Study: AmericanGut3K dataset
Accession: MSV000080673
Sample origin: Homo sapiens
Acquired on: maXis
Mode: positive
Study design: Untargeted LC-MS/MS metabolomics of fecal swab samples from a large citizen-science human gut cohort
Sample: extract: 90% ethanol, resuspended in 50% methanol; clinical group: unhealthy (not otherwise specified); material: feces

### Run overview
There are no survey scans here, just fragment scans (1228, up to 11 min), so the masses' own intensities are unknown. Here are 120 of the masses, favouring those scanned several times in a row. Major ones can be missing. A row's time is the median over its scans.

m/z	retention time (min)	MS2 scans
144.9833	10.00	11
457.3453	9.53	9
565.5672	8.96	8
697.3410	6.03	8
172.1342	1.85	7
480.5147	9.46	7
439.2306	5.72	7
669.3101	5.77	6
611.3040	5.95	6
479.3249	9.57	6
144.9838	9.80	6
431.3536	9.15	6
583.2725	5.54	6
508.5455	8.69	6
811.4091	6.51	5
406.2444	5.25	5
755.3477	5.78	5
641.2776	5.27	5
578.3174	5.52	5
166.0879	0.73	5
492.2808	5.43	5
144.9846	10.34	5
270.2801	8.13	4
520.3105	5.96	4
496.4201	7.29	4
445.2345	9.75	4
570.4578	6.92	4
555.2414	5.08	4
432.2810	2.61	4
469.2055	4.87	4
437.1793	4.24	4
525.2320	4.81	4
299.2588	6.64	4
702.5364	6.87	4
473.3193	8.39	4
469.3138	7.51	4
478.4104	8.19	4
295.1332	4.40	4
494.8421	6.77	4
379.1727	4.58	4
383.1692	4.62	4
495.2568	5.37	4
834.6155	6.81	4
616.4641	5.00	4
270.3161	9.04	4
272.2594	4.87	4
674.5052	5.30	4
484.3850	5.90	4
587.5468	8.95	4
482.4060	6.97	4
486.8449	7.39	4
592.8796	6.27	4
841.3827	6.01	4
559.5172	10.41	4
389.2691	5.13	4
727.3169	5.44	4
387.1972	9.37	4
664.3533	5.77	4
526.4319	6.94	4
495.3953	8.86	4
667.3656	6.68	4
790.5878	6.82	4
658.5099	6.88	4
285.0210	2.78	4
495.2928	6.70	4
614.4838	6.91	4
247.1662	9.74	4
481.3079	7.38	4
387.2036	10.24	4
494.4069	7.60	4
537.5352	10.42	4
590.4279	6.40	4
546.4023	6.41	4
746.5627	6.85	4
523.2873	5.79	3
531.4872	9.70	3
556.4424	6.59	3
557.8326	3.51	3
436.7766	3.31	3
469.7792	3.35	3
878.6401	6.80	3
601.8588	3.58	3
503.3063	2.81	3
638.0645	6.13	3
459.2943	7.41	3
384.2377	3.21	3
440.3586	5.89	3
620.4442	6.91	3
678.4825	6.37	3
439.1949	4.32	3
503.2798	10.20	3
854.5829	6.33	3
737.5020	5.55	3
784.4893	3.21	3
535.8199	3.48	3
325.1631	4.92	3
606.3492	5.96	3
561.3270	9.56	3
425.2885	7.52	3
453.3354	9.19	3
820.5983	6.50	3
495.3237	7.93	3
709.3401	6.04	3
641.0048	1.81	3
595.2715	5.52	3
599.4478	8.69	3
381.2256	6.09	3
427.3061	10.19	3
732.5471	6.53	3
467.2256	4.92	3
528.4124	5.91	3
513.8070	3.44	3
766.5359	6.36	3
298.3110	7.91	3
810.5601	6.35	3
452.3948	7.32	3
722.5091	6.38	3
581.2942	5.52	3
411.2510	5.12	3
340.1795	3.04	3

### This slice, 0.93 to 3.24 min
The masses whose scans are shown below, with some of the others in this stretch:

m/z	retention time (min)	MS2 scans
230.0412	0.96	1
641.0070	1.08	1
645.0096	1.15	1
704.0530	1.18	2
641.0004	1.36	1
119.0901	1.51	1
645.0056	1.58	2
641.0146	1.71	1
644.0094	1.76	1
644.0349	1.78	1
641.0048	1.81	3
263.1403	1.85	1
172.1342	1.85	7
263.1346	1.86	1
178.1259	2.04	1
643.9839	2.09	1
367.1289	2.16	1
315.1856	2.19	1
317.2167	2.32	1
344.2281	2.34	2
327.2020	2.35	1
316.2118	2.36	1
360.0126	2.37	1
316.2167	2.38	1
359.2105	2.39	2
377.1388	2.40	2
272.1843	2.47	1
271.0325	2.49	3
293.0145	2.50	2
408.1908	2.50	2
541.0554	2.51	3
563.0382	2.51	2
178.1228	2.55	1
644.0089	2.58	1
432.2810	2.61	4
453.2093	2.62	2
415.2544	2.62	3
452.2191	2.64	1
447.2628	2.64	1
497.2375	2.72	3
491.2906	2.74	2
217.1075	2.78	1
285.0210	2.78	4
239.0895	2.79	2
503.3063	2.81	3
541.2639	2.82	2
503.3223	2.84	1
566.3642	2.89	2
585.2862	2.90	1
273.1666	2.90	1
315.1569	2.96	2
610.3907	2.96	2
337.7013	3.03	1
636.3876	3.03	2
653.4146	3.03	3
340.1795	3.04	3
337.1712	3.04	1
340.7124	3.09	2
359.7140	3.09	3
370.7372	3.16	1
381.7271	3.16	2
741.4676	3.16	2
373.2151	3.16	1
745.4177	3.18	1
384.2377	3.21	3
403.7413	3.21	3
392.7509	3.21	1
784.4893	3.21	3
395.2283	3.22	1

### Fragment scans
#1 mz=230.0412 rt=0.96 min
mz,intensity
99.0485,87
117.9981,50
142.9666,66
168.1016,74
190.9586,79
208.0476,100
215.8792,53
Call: Tentative composition C10H9NNaO4+. Another ion of the same compound would help confirm this. Some main peaks are unassigned, so the spectrum may be mixed.

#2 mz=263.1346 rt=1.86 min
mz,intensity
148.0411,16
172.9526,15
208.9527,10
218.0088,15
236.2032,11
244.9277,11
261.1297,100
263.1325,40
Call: Tentative composition C12H20N2NaO3+. Another ion of the same compound would help confirm this.

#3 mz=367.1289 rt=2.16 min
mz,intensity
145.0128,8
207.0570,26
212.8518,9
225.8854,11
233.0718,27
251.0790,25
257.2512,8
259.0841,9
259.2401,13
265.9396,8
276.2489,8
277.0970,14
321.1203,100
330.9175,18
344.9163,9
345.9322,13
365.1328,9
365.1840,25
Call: C20H19N2O5+; most likely C20H18N2O5 as [M+H]+. No structure assigned.

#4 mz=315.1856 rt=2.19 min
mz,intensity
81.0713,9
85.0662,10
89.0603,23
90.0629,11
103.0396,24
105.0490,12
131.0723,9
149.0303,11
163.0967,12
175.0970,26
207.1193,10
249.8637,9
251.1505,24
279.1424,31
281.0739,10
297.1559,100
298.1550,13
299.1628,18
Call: Fragments with one fitting formula: 103.0396 C4H7O3+, 89.0603 C4H9O2+. Commonly read as 89.0603 (polyethylene glycol unit), though other structures fit. No formula scored well. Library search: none.

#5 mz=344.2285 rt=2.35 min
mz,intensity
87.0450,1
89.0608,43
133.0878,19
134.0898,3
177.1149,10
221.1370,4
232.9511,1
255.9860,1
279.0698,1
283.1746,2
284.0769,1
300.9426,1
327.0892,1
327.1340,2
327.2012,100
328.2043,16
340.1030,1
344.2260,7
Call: Likely heptaethylene glycol, OCCOCCOCCOCCOCCOCCOCCO (C14H30O8, [M+NH4]+). (p = 0.89). Likely class: Organooxygen compounds. This scan alone may not settle the call.
Assigned peaks: 344.2260 = precursor; 327.2012 = C14H31O8+ loss of NH3
Ranked candidates for C14H30O8 [M+NH4]+: heptaethylene glycol, OCCOCCOCCOCCOCCOCCOCCO (89%); other (11%)

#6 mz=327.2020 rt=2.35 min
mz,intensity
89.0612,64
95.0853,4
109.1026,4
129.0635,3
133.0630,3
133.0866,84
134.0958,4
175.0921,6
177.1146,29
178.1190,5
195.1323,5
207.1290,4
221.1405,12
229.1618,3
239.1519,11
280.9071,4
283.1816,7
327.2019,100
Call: Comes out with scan 5, and the two masses fit one molecule, C14H30O8, as [M+NH4]+ there and [M+H]+ here. So this ion is probably C14H31O8+.

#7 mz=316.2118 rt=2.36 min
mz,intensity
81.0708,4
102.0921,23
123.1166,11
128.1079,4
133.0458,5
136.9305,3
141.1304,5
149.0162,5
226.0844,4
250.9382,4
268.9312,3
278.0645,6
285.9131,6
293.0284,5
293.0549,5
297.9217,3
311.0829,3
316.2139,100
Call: Fragments with one fitting formula: 123.1166 C9H15+, 102.0921 C5H12NO+. No formula scored well. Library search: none.

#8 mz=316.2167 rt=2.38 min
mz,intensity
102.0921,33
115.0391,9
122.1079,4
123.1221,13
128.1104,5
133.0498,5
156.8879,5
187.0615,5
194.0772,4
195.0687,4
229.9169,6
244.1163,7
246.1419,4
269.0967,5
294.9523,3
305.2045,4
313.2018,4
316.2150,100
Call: Fragments with one fitting formula: 115.0391 C5H7O3+, 102.0921 C5H12NO+. No formula scored well. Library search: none.

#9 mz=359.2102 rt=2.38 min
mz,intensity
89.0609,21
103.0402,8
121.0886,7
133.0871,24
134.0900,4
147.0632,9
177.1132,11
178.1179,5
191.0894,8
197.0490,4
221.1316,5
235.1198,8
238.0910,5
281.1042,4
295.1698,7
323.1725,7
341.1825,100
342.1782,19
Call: Likely magnesium adduct ion: MgC17H35O4S+. (p = 0.81)

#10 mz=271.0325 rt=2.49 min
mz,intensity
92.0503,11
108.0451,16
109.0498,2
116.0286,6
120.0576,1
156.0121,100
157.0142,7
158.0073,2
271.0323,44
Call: [M+H]+ of sulfamethizole (C9H10N4O2S2); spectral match. Nc1ccc(S(=O)(=O)Nc2nnc(C)s2)cc1. Class: Benzenoids / Benzene and substituted derivatives.
Assigned peaks: 271.0323 = precursor; 156.0121 = C6H6NO2S+ (piece *S(=O)(=O)c1ccc(N)cc1); 108.0451 = C6H6NO+

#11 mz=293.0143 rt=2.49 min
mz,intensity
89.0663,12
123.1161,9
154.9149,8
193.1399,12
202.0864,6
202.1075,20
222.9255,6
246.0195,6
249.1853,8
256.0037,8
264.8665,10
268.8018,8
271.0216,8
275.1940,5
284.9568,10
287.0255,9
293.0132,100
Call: Elutes with scan 10, and the two masses fit one molecule, C9H10N4O2S2, as [M+H]+ there and [M+Na]+ here. So this ion is probably C9H10N4NaO2S2+.

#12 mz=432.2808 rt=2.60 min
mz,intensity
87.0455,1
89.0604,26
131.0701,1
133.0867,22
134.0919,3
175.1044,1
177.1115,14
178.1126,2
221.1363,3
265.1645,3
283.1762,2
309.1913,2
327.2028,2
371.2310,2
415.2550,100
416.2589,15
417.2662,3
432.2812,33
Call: Likely Nonaethylene glycol, OCCOCCOCCOCCOCCOCCOCCOCCOCCO (C18H38O10, [M+NH4]+). (p = 0.87). Likely class: Organooxygen compounds.
Assigned peaks: 432.2812 = precursor; 415.2550 = C18H39O10+ loss of NH3; 177.1115 = C8H17O4+ (piece *CCOCCOCCOCCO); 89.0604 = C4H9O2+ (piece *CCOCCO)
Ranked candidates for C18H38O10 [M+NH4]+: Nonaethylene glycol, OCCOCCOCCOCCOCCOCCOCCOCCOCCO (87%); other (13%)

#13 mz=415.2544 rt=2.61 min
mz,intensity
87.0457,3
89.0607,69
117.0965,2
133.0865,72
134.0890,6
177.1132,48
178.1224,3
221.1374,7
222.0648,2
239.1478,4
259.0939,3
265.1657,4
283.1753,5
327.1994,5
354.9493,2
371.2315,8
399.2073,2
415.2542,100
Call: Appears at about the same time as scan 12, and together they fit one molecule, C18H38O10, as [M+NH4]+ there and [M+H]+ here. The ion is then C18H39O10+.

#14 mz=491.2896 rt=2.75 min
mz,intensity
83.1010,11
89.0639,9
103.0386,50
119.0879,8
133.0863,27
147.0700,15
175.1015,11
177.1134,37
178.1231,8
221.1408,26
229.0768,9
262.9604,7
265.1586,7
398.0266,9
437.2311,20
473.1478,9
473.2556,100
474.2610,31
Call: Tentative composition C28H44O5P+. This spectrum alone may not be enough to confirm it.

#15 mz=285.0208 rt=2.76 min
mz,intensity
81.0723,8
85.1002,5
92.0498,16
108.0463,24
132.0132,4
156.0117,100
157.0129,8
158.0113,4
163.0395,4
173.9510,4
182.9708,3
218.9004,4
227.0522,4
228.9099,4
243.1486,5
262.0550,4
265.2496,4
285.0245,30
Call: Likely Sulfachloropyridazine, Nc1ccc(S(=O)(=O)Nc2ccc(Cl)nn2)cc1 or a close isomer (C10H9ClN4O2S, [M+H]+). (p = 0.82). Likely class: Benzene and substituted derivatives. This scan alone may not settle the call.
Assigned peaks: 173.9510 = C4HClN3OS+; 158.0113 = C5H5ClN3O+; 156.0117 = C6H6NO2S+; 92.0498 = C6H6N+

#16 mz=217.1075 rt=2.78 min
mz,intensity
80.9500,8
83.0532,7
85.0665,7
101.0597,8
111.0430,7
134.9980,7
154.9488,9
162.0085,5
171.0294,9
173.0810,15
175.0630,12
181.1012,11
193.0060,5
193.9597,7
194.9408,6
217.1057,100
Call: Composition C10H17O5+; not identified further. This scan alone may not settle the call.

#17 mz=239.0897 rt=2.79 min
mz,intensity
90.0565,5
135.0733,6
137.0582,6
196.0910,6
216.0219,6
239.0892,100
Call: Tentative composition C10H16NaO5+. Another ion of the same compound would help confirm this.

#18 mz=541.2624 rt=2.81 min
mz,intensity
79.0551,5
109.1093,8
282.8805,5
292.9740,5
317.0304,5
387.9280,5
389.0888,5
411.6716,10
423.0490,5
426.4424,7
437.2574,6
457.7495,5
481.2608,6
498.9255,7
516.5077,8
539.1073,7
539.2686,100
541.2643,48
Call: Tentative composition C22H46KO12+. This scan alone may not settle the call. Some main peaks are unassigned, so the spectrum may be mixed.

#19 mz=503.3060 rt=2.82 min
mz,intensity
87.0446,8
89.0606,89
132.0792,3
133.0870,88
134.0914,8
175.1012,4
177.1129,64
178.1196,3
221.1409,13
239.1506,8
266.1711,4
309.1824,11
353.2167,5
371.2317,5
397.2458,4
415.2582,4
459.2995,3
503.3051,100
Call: Composition C22H47O12+; not identified further. This scan alone may not settle the call.

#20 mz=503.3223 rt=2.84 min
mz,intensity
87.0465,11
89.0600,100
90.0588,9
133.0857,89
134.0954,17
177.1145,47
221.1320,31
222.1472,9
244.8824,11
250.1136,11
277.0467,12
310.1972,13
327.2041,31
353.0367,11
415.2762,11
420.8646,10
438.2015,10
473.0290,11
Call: Fragments with one fitting formula: 134.0954 C9H12N+, 89.0600 C4H9O2+. Commonly read as 89.0600 (polyethylene glycol unit), though other structures fit. No formula scored well. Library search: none.

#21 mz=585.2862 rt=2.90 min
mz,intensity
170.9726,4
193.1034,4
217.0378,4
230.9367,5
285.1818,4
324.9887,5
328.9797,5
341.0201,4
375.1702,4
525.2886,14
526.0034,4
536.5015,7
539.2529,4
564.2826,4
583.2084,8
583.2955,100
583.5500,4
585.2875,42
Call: Tentative composition C24H50KO13+. This scan alone may not settle the call. Some main peaks are unassigned, so the spectrum may be mixed.

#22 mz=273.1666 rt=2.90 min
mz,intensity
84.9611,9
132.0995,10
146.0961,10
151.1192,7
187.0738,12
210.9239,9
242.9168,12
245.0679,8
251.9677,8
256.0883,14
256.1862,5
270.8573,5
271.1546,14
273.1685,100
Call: Tentative composition C12H26NaO5+. This scan alone may not settle the call.

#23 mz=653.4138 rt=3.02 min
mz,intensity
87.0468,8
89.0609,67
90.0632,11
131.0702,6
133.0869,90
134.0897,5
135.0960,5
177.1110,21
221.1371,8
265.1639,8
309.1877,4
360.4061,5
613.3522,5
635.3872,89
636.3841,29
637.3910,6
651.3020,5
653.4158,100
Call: Neutral losses: NH3 to 636.3841. Fragments with one fitting formula: 131.0702 C6H11O3+. No formula scored well. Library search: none.

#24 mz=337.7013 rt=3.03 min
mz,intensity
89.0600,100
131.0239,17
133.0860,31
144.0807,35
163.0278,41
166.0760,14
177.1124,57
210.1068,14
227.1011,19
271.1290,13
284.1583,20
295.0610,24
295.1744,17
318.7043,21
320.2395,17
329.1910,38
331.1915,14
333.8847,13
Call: Fragments with one fitting formula: 89.0600 C4H9O2+. Commonly read as 89.0600 (polyethylene glycol unit), though other structures fit. No formula scored well. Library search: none.

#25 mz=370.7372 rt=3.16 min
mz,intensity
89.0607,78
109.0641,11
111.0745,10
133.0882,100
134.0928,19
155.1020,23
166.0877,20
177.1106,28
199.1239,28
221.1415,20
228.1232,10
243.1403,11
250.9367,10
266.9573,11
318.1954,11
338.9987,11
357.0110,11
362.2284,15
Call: No formula scored well. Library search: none.

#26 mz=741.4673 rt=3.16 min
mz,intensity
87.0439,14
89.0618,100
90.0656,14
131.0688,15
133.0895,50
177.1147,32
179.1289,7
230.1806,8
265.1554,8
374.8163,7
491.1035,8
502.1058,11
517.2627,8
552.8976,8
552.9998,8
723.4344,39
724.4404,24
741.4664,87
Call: Neutral losses: NH3 to 724.4404. Fragments with one fitting formula: 87.0439 C4H7O2+. No formula scored well. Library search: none.

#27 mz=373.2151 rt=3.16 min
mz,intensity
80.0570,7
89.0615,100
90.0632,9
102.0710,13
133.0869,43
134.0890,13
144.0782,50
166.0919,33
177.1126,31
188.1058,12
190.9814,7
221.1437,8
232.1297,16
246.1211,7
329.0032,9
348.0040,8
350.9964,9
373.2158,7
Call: Likely magnesium adduct ion: MgC11H33N4O8+. (p = 0.58)

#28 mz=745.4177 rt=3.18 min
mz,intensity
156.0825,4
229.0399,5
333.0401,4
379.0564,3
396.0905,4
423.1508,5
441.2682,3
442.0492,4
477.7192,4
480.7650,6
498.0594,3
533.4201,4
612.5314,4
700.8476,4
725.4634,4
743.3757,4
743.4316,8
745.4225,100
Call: Tentative composition C32H66NaO17+. This scan alone may not settle the call.

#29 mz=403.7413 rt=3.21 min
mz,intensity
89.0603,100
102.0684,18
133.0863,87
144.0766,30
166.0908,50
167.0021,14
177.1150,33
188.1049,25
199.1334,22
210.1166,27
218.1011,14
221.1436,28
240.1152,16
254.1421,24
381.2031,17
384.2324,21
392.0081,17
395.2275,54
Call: Fragments with one fitting formula: 89.0603 C4H9O2+. Commonly read as 89.0603 (polyethylene glycol unit), though other structures fit. No formula scored well. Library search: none.

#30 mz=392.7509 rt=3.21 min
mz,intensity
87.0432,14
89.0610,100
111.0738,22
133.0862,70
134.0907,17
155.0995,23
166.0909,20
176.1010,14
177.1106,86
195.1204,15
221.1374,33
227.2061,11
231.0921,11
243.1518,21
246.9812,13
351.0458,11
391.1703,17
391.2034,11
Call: Fragments with one fitting formula: 87.0432 C4H7O2+. No formula scored well. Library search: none.

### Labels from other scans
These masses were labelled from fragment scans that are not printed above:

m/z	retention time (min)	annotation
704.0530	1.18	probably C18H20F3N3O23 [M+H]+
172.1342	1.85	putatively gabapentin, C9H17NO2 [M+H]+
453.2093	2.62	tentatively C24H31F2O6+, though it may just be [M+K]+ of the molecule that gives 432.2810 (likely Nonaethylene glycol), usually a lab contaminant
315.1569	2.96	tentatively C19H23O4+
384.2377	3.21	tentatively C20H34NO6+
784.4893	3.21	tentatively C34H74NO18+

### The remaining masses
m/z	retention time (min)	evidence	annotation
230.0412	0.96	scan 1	tentatively C10H9NNaO4+ (the spectrum may be mixed)
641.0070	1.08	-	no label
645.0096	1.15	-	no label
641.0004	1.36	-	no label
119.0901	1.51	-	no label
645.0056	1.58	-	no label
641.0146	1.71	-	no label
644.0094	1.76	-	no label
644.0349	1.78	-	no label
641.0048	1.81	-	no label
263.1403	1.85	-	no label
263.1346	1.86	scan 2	tentatively C12H20N2NaO3+
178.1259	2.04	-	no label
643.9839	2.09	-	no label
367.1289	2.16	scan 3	probably C20H18N2O5 [M+H]+
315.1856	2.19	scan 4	no label
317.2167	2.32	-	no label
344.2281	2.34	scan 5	likely heptaethylene glycol, C14H30O8 [M+NH4]+, usually a lab contaminant
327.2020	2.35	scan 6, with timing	probably [M+H]+ of the molecule that gives 344.2281 (likely heptaethylene glycol), usually a lab contaminant
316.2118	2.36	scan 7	no label
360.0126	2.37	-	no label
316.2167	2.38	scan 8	no label
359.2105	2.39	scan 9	probably a magnesium adduct ion
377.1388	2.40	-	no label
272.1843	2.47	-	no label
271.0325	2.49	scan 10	putatively sulfamethizole, C9H10N4O2S2 [M+H]+, often an added standard
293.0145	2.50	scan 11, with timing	probably [M+Na]+ of the molecule that gives 271.0325 (putatively sulfamethizole), often an added standard
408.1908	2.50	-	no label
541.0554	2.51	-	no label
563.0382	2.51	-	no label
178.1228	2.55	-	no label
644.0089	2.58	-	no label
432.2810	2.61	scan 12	likely Nonaethylene glycol, C18H38O10 [M+NH4]+, usually a lab contaminant
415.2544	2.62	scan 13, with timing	probably [M+H]+ of the molecule that gives 432.2810 (likely Nonaethylene glycol), usually a lab contaminant
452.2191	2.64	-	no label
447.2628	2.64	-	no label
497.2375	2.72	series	likely an ethoxylated polymer, one of a series with steps of C2H4O
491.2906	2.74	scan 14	tentatively C28H44O5P+
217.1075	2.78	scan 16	probably C10H17O5+
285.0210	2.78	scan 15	likely Sulfachloropyridazine or an isomer, C10H9ClN4O2S [M+H]+, often an added standard
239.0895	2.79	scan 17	tentatively C10H16NaO5+
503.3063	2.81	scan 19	probably C22H47O12+
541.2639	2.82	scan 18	tentatively C22H46KO12+ (the spectrum may be mixed), in a PEG-type series, so probably a contaminant
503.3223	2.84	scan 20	no label
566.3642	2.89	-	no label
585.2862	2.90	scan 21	tentatively C24H50KO13+ (the spectrum may be mixed), in a PEG-type series, so probably a contaminant
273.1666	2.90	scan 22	tentatively C12H26NaO5+
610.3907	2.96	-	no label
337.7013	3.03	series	likely an ethoxylated polymer, one of a series with steps of C2H4O
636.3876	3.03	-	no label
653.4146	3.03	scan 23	no label
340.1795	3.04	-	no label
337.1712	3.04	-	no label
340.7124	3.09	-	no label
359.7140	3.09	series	likely an ethoxylated polymer, one of a series with steps of C2H4O
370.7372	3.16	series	likely an ethoxylated polymer, one of a series with steps of C2H4O
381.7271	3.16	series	likely an ethoxylated polymer, one of a series with steps of C2H4O
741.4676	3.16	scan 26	no label
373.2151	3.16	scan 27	probably a magnesium adduct ion
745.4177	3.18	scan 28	tentatively C32H66NaO17+
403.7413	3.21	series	likely an ethoxylated polymer, one of a series with steps of C2H4O
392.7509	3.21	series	likely an ethoxylated polymer, one of a series with steps of C2H4O
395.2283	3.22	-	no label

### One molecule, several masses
- At 2.34 min, 2 masses probably come from one molecule, likely heptaethylene glycol (C14H30O8), usually a lab contaminant: 344.2281 [M+NH4]+ and 327.2020 [M+H]+.
- At 2.49 min, 2 masses probably come from one molecule, putatively sulfamethizole (C9H10N4O2S2), often an added standard: 271.0325 [M+H]+ and 293.0145 [M+Na]+.
- At 2.61 min, 2 masses probably come from one molecule, likely Nonaethylene glycol (C18H38O10), usually a lab contaminant: 432.2810 [M+NH4]+ and 415.2544 [M+H]+.